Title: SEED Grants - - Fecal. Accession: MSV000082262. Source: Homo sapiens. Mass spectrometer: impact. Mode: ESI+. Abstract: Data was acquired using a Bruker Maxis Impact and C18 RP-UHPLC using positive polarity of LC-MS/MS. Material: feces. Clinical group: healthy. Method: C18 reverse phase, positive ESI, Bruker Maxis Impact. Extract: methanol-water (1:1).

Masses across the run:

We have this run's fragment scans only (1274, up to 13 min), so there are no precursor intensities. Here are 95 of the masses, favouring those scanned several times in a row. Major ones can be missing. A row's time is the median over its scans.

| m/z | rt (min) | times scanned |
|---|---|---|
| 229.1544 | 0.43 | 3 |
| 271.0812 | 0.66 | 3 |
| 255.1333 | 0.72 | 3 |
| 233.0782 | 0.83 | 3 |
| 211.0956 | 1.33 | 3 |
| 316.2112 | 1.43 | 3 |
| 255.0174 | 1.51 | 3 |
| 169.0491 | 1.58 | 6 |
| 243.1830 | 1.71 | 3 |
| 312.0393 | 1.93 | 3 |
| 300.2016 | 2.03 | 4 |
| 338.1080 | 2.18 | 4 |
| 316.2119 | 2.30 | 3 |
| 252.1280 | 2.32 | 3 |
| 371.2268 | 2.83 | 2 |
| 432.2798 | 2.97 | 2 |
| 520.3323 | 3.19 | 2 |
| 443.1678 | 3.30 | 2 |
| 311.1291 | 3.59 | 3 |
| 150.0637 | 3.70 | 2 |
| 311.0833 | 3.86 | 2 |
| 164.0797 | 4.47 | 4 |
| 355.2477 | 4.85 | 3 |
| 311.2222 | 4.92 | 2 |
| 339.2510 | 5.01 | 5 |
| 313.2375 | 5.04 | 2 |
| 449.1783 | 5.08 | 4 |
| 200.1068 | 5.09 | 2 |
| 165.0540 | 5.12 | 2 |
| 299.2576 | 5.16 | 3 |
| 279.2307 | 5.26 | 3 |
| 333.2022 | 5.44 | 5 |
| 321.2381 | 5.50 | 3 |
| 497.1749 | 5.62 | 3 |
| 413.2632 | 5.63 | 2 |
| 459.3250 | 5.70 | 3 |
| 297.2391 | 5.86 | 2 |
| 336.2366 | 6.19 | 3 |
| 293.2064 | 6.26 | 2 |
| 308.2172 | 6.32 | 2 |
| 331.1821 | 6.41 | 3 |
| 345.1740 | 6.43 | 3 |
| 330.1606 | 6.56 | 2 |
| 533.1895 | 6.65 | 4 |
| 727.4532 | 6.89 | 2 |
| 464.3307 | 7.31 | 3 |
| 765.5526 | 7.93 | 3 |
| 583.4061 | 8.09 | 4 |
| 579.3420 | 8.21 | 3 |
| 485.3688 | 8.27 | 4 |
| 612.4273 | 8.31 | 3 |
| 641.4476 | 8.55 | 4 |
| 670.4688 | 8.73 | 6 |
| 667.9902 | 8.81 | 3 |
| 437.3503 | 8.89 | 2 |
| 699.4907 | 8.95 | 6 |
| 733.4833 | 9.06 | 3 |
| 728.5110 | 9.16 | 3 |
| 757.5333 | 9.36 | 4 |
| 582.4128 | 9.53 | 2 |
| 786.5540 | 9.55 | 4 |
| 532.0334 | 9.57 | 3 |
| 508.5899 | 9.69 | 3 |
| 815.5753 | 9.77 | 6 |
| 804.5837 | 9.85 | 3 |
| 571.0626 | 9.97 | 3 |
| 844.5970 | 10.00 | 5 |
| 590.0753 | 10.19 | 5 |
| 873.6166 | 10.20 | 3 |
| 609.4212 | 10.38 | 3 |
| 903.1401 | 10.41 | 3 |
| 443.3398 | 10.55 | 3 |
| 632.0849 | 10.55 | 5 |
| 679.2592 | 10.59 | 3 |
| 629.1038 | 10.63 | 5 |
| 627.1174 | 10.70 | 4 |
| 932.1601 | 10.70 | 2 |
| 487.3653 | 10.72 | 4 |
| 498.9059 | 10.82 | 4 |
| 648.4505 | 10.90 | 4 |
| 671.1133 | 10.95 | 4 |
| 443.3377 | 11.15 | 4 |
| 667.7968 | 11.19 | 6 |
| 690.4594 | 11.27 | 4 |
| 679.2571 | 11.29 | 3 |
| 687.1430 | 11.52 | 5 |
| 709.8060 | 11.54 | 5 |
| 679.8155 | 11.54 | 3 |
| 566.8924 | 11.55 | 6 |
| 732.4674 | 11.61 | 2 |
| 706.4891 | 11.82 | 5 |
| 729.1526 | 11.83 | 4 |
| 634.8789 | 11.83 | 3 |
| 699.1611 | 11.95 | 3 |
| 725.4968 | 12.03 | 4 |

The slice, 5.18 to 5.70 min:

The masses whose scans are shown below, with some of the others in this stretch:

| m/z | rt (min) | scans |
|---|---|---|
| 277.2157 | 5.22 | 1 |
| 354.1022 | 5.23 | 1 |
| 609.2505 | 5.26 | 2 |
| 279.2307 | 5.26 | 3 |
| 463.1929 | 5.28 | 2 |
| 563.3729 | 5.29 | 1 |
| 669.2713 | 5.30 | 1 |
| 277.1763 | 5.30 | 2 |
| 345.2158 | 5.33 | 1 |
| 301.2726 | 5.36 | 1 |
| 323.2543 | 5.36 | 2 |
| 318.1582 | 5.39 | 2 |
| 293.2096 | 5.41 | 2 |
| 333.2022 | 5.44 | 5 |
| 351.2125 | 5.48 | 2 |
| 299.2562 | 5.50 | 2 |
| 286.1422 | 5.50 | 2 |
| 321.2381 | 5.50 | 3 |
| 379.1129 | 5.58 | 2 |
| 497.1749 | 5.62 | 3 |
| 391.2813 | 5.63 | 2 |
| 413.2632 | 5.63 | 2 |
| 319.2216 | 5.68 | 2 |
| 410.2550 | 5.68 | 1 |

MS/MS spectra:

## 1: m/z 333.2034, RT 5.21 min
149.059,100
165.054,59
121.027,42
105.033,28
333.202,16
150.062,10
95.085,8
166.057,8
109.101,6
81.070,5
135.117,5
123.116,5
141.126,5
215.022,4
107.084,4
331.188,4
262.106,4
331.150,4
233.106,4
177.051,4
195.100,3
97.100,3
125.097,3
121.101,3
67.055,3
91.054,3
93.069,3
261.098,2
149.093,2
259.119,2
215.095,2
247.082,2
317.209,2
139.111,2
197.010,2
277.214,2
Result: Fragments with one fitting formula: 135.117 C10H15+, 81.070 C6H9+.

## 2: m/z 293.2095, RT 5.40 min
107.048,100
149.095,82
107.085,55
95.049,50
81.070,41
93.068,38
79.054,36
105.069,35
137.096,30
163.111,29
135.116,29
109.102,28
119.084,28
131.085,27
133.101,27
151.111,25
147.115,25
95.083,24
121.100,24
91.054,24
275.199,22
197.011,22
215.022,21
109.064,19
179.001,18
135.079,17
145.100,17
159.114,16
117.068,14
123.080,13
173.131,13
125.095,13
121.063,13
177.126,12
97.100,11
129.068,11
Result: The ion is C18H29O3+. A better scan would help confirm this. Confidence 0.94.
Annotated peaks: 79.054: C6H7+; 81.070: C6H9+; 91.054: C7H7+; 93.068: C7H9+; 95.049: C6H7O+; 95.083: C7H11+; 97.100: C7H13+; 105.069: C8H9+; 107.048: C7H7O+; 107.085: C8H11+; 109.064: C7H9O+; 109.102: C8H13+; 117.068: C9H9+; 119.084: C9H11+; 121.063: C8H9O+; 121.100: C9H13+; 123.080: C8H11O+; 125.095: C8H13O+; 129.068: C10H9+; 131.085: C10H11+; 133.101: C10H13+; 135.079: C9H11O+; 135.116: C10H15+; 137.096: C9H13O+; 145.100: C11H13+; 147.115: C11H15+; 149.095: C10H13O+; 151.111: C10H15O+; 163.111: C11H15O+; 173.131: C13H17+; 177.126: C12H17O+; 275.199: C18H27O2+ (H2O lost)

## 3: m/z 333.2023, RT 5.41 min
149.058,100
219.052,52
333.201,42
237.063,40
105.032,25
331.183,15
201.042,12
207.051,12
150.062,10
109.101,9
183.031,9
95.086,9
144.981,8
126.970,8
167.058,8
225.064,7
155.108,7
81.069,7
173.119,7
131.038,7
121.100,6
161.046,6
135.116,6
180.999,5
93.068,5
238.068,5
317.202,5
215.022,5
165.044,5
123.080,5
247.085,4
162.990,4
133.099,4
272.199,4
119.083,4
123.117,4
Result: Likely calcium adduct ion: CaC15H35NO2S+. Confidence 0.57.

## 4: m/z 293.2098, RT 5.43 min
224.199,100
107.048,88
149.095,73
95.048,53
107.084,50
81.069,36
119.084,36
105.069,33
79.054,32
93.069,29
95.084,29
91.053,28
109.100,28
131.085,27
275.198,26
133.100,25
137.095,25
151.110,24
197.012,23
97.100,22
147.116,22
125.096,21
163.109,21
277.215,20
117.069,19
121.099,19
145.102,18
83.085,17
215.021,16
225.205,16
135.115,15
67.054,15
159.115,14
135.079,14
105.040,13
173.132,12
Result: The ion is C18H29O3+. A better scan would help confirm this. Confidence 0.92.
Annotated peaks: 67.054: C5H7+; 79.054: C6H7+; 81.069: C6H9+; 83.085: C6H11+; 91.053: C7H7+; 93.069: C7H9+; 95.048: C6H7O+; 95.084: C7H11+; 97.100: C7H13+; 105.069: C8H9+; 107.048: C7H7O+; 107.084: C8H11+; 109.100: C8H13+; 117.069: C9H9+; 119.084: C9H11+; 121.099: C9H13+; 125.096: C8H13O+; 131.085: C10H11+; 133.100: C10H13+; 135.079: C9H11O+; 135.115: C10H15+; 137.095: C9H13O+; 145.102: C11H13+; 147.116: C11H15+; 149.095: C10H13O+; 151.110: C10H15O+; 159.115: C12H15+; 173.132: C13H17+; 275.198: C18H27O2+ (H2O lost)

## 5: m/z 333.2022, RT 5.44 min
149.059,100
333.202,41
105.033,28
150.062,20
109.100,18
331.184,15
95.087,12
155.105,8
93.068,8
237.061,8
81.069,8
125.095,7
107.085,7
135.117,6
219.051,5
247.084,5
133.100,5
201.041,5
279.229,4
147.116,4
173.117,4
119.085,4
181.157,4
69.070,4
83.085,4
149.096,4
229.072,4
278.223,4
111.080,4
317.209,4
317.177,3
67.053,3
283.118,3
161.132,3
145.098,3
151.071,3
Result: Tentative composition C18H30NaO4+. Another ion of the same compound would help confirm this. Confidence 0.83.
Annotated peaks: 81.069: C6H9+; 95.087: C7H11+; 105.033: C7H5O+; 107.085: C8H11+; 119.085: C9H11+; 133.100: C10H13+; 135.117: C10H15+; 149.059: C9H9O2+; 173.117: C9H17O3+; 333.202: C18H30NaO4+ (precursor)

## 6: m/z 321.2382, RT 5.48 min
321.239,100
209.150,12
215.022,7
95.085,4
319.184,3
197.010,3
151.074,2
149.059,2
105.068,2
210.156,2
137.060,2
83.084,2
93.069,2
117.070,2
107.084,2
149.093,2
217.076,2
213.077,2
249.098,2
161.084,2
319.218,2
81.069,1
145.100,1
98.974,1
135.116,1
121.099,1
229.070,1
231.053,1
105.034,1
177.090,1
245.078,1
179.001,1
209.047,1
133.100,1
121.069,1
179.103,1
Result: The ion is C18H34NaO3+. Another ion of the same compound would help confirm this.

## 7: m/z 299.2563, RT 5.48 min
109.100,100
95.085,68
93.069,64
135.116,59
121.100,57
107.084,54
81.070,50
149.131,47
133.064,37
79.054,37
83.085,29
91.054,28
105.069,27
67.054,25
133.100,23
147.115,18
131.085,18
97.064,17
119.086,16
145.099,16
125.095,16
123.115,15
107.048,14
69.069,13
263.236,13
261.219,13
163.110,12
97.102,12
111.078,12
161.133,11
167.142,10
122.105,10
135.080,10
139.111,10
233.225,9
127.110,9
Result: The ion is C18H35O3+. Confidence 1.00.
Annotated peaks: 67.054: C5H7+; 69.069: C5H9+; 79.054: C6H7+; 81.070: C6H9+; 83.085: C6H11+; 91.054: C7H7+; 93.069: C7H9+; 95.085: C7H11+; 97.064: C6H9O+; 97.102: C7H13+; 105.069: C8H9+; 107.048: C7H7O+; 107.084: C8H11+; 109.100: C8H13+; 111.078: C7H11O+; 119.086: C9H11+; 121.100: C9H13+; 123.115: C9H15+; 125.095: C8H13O+; 127.110: C8H15O+; 131.085: C10H11+; 133.100: C10H13+; 135.080: C9H11O+; 135.116: C10H15+; 139.111: C9H15O+; 145.099: C11H13+; 147.115: C11H15+; 149.131: C11H17+; 161.133: C12H17+; 163.110: C11H15O+; 167.142: C11H19O+; 233.225: C17H29+; 263.236: C18H31O+ (2 H2O lost)

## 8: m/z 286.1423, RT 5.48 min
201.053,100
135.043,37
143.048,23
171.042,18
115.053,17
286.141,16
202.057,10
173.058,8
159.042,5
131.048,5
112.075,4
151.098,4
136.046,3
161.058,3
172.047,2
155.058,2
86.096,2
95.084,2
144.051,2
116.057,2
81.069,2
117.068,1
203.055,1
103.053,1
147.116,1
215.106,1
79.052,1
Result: [M+H]+, C17H19NO3, O=C(C=CC=Cc1ccc2c(c1)OCO2)N1CCCCC1, Piperine [level 2].
Annotated peaks: 112.075: C6H10NO+; 115.053: C9H7+; 117.068: C9H9+; 135.043: C8H7O2+; 143.048: C10H7O+; 159.042: C10H7O2+; 171.042: C11H7O2+; 173.058: C11H9O2+; 201.053: C12H9O3+ (C5H11N lost); 286.141: C17H20NO3+ (precursor)

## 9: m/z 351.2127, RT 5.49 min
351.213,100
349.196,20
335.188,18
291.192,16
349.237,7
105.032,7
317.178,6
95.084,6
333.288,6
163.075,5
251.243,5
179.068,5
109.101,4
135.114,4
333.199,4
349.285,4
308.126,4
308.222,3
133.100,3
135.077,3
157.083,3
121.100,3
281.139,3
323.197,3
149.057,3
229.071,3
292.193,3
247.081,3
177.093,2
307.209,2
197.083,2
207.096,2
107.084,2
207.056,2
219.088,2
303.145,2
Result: The ion is C20H31O5+. A better scan would help confirm this.

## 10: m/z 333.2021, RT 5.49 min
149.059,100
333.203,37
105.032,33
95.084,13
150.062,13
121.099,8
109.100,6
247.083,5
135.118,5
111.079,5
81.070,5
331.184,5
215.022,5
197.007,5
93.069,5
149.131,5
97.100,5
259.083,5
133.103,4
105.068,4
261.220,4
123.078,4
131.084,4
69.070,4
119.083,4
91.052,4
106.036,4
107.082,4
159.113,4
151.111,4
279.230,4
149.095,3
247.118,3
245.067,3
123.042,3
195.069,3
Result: Tentative composition C18H30NaO4+. Another ion of the same compound would help confirm this. Confidence 0.78.
Annotated peaks: 81.070: C6H9+; 97.100: C7H13+; 133.103: C10H13+; 135.118: C10H15+; 333.203: C18H30NaO4+ (precursor)

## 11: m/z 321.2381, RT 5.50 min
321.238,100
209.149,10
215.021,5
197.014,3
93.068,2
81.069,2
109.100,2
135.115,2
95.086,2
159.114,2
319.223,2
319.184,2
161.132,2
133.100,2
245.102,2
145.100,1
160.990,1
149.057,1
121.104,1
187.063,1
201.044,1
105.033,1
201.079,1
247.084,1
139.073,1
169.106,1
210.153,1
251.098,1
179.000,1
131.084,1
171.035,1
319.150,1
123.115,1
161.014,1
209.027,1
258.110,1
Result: The ion is C18H34NaO3+. Another ion of the same compound would help confirm this. Confidence 0.97.
Annotated peaks: 81.069: C6H9+; 95.086: C7H11+; 133.100: C10H13+; 161.132: C12H17+; 209.149: C11H22NaO2+; 321.238: C18H34NaO3+ (precursor)

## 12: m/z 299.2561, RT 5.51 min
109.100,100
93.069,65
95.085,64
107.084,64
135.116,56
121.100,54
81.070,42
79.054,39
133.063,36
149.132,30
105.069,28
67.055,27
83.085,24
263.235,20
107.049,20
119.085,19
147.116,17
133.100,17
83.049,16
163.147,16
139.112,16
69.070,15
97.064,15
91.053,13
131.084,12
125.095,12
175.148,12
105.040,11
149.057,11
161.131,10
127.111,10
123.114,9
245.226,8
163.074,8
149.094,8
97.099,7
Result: Tentative composition C18H35O3+. Confidence 0.68.
Annotated peaks: 67.055: C5H7+; 69.070: C5H9+; 79.054: C6H7+; 81.070: C6H9+; 83.049: C5H7O+; 83.085: C6H11+; 91.053: C7H7+; 93.069: C7H9+; 95.085: C7H11+; 97.064: C6H9O+; 97.099: C7H13+; 105.069: C8H9+; 107.049: C7H7O+; 107.084: C8H11+; 109.100: C8H13+; 119.085: C9H11+; 121.100: C9H13+; 125.095: C8H13O+; 127.111: C8H15O+; 131.084: C10H11+; 133.100: C10H13+; 135.116: C10H15+; 139.112: C9H15O+; 147.116: C11H15+; 149.094: C10H13O+; 149.132: C11H17+; 161.131: C12H17+; 163.147: C12H19+; 245.226: C18H29+ (3 H2O lost); 263.235: C18H31O+ (2 H2O lost)

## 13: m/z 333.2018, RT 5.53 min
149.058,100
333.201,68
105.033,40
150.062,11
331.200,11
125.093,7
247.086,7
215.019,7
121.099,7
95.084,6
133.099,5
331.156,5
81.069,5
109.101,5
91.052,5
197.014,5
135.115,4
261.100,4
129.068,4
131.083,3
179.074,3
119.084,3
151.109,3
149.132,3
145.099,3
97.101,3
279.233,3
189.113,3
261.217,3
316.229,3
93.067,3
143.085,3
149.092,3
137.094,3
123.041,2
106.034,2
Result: Tentative composition C18H30NaO4+. Another ion of the same compound would help confirm this. Confidence 0.69.
Annotated peaks: 105.033: C7H5O+; 109.101: C8H13+; 125.093: C6H14NaO+; 333.201: C18H30NaO4+ (precursor)

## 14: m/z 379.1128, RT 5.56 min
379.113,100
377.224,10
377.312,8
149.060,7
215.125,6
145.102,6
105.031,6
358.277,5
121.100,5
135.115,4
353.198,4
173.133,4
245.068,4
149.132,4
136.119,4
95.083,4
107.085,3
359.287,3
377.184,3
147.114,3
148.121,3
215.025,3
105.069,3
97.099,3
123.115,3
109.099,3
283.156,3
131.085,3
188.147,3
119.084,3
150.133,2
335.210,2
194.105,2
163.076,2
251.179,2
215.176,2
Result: Fragments with one fitting formula: 149.132 C11H17+, 97.099 C7H13+.

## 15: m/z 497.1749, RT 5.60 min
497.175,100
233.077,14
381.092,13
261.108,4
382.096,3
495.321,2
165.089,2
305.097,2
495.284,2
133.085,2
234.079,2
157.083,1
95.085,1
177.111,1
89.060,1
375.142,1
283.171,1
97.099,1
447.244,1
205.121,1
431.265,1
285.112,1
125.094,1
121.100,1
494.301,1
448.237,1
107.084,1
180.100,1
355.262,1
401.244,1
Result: C25H30NaO9+; most likely C25H30O9 as [M+Na]+. No structure assigned. Confidence 0.88. Likely class: Benzene and substituted derivatives.
Annotated peaks: 89.060: C4H9O2+; 95.085: C7H11+; 97.099: C7H13+; 121.100: C9H13+; 125.094: C6H14NaO+; 133.085: C6H13O3+; 157.083: C6H14NaO3+; 177.111: C8H17O4+; 233.077: C11H14NaO4+; 261.108: C13H18NaO4+; 285.112: C17H17O4+; 305.097: C14H18NaO6+; 381.092: C19H18NaO7+; 497.175: C25H30NaO9+ (precursor)

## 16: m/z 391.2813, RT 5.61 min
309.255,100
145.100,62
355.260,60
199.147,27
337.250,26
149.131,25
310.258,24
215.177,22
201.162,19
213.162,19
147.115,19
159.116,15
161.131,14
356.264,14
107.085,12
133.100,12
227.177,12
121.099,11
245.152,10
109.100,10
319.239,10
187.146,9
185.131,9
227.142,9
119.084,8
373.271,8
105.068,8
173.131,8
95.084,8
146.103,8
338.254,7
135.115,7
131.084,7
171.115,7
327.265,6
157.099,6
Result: Putatively 12-Ketolithocholic acid (C24H38O4, [M+H]+): CC(CCC(=O)O)C1CCC2C3CCC4CC(O)CCC4(C)C3CC(=O)C12C.
Annotated peaks: 95.084: C7H11+; 105.068: C8H9+; 107.085: C8H11+; 109.100: C8H13+; 119.084: C9H11+; 121.099: C9H13+; 131.084: C10H11+; 133.100: C10H13+; 135.115: C10H15+; 145.100: C11H13+; 147.115: C11H15+; 149.131: C11H17+; 157.099: C12H13+; 159.116: C12H15+; 161.131: C12H17+; 171.115: C13H15+; 173.131: C13H17+; 185.131: C14H17+; 187.146: C14H19+; 199.147: C15H19+; 201.162: C15H21+; 213.162: C16H21+; 215.177: C16H23+; 227.177: C17H23+; 245.152: C16H21O2+; 309.255: C23H33+; 319.239: C24H31+; 327.265: C23H35O+ (CH2O2 + H2O lost); 337.250: C24H33O+ (3 H2O lost); 355.260: C24H35O2+ (2 H2O lost); 373.271: C24H37O3+ (H2O lost)

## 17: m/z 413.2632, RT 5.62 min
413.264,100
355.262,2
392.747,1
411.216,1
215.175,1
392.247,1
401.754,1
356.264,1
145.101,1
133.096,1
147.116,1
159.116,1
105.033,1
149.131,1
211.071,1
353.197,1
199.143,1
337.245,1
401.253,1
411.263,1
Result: Elutes with scan 16, and together they fit one molecule, C24H38O4, as [M+H]+ there and [M+Na]+ here. [M+Na]+ of C24H38O4; best candidate, uncertain: 12-Ketolithocholic acid, CC(CCC(=O)O)C1CCC2C3CCC4CC(O)CCC4(C)C3CC(=O)C12C. Confidence 0.51.
Annotated peaks: 105.033: C7H5O+; 145.101: C11H13+; 159.116: C12H15+; 211.071: C12H12NaO2+; 337.245: C22H34NaO+ (C2H4O3 lost); 413.264: C24H38NaO4+ (precursor)
Structure candidates for C24H38O4 [M+Na]+, most likely first: 12-Ketolithocholic acid, CC(CCC(=O)O)C1CCC2C3CCC4CC(O)CCC4(C)C3CC(=O)C12C 0.51; 3a,7k-chenodeoxy-cholic-acid, CC(CCC(=O)O)C1CCC2C3C(=O)CC4CC(O)CCC4(C)C3CCC12C 0.11; 7beta-Hydroxy-12-oxo-5beta-cholan-24-oic Acid, CC(CCC(=O)O)C1CCC2C3C(O)CC4CCCCC4(C)C3CC(=O)C12C 0.04; not listed 0.34

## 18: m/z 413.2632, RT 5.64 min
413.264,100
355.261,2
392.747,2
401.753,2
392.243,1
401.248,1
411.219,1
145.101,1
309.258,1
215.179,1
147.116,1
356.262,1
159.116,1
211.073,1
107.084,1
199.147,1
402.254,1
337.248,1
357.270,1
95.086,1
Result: Comes out with scan 16, and the two masses fit one molecule, C24H38O4, as [M+H]+ there and [M+Na]+ here. The ion is then C24H38NaO4+.
Annotated peaks: 95.086: C7H11+; 145.101: C11H13+; 159.116: C12H15+; 309.258: C23H33+; 413.264: C24H38NaO4+ (precursor)
Structure candidates for C24H38O4 [M+Na]+, most likely first: 12-Ketolithocholic acid, CC(CCC(=O)O)C1CCC2C3CCC4CC(O)CCC4(C)C3CC(=O)C12C 0.18; Apocholic acid, CC(CCC(=O)O)C1CCC2=C3CCC4CC(O)CCC4(C)C3CC(O)C21C 0.12; 3beta,6beta-Dihydroxychol-4-en-24-oic Acid, CC(CCC(=O)O)C1CCC2C3CC(O)C4=CC(O)CCC4(C)C3CCC12C 0.09; CC(CCC(=O)O)C1CCC2C3CC(=O)C4CC(O)CCC4(C)C3CCC12C 0.04; 3beta-Hydroxy-11-oxo-5beta-cholan-24-oic Acid, CC(CCC(=O)O)C1CCC2C3CCC4CC(O)CCC4(C)C3C(=O)CC12C 0.03; not listed 0.54

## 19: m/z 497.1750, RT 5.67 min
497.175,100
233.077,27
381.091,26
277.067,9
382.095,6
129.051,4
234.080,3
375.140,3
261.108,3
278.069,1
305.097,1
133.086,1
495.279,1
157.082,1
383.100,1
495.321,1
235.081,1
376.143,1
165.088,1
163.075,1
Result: C25H30NaO9+; most likely C25H30O9 as [M+Na]+. No structure assigned. Confidence 0.91.
Annotated peaks: 129.051: C4H10NaO3+; 233.077: C11H14NaO4+; 261.108: C13H18NaO4+; 381.091: C19H18NaO7+; 497.175: C25H30NaO9+ (precursor)

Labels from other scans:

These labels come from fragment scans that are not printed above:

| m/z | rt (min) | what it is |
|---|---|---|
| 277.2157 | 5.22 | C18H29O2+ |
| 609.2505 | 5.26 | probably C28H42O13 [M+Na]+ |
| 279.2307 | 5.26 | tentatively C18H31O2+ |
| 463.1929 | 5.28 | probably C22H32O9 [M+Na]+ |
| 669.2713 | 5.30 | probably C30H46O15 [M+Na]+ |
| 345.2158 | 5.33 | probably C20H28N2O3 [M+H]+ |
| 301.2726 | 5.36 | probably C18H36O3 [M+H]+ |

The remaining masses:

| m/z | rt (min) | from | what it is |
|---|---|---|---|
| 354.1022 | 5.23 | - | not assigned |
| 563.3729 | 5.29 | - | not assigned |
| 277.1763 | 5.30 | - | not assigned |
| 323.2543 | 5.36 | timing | probably [M+Na]+ of the molecule that gives 301.2726 (C18H36O3) |
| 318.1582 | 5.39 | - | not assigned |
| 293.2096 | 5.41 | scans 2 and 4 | probably C18H29O3+ |
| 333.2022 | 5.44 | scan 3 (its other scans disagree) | probably a calcium adduct ion |
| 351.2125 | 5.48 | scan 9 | probably C20H31O5+ |
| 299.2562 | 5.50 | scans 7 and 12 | C18H35O3+ |
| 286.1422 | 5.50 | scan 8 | putatively Piperine, C17H19NO3 [M+H]+ |
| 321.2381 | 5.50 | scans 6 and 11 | probably C18H34NaO3+ |
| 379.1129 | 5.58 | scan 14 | not assigned |
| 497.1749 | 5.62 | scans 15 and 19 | probably C25H30O9 [M+Na]+ |
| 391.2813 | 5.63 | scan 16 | putatively 12-Ketolithocholic acid, C24H38O4 [M+H]+ |
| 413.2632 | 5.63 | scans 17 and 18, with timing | probably [M+Na]+ of the molecule that gives 391.2813 (putatively 12-Ketolithocholic acid) |
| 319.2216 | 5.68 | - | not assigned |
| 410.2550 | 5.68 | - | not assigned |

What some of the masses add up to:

- At 5.36 min, 2 masses probably come from one molecule, C18H36O3: 301.2726 [M+H]+ and 323.2543 [M+Na]+.
- At 5.63 min, 2 masses probably come from one molecule, putatively 12-Ketolithocholic acid (C24H38O4): 391.2813 [M+H]+ and 413.2632 [M+Na]+.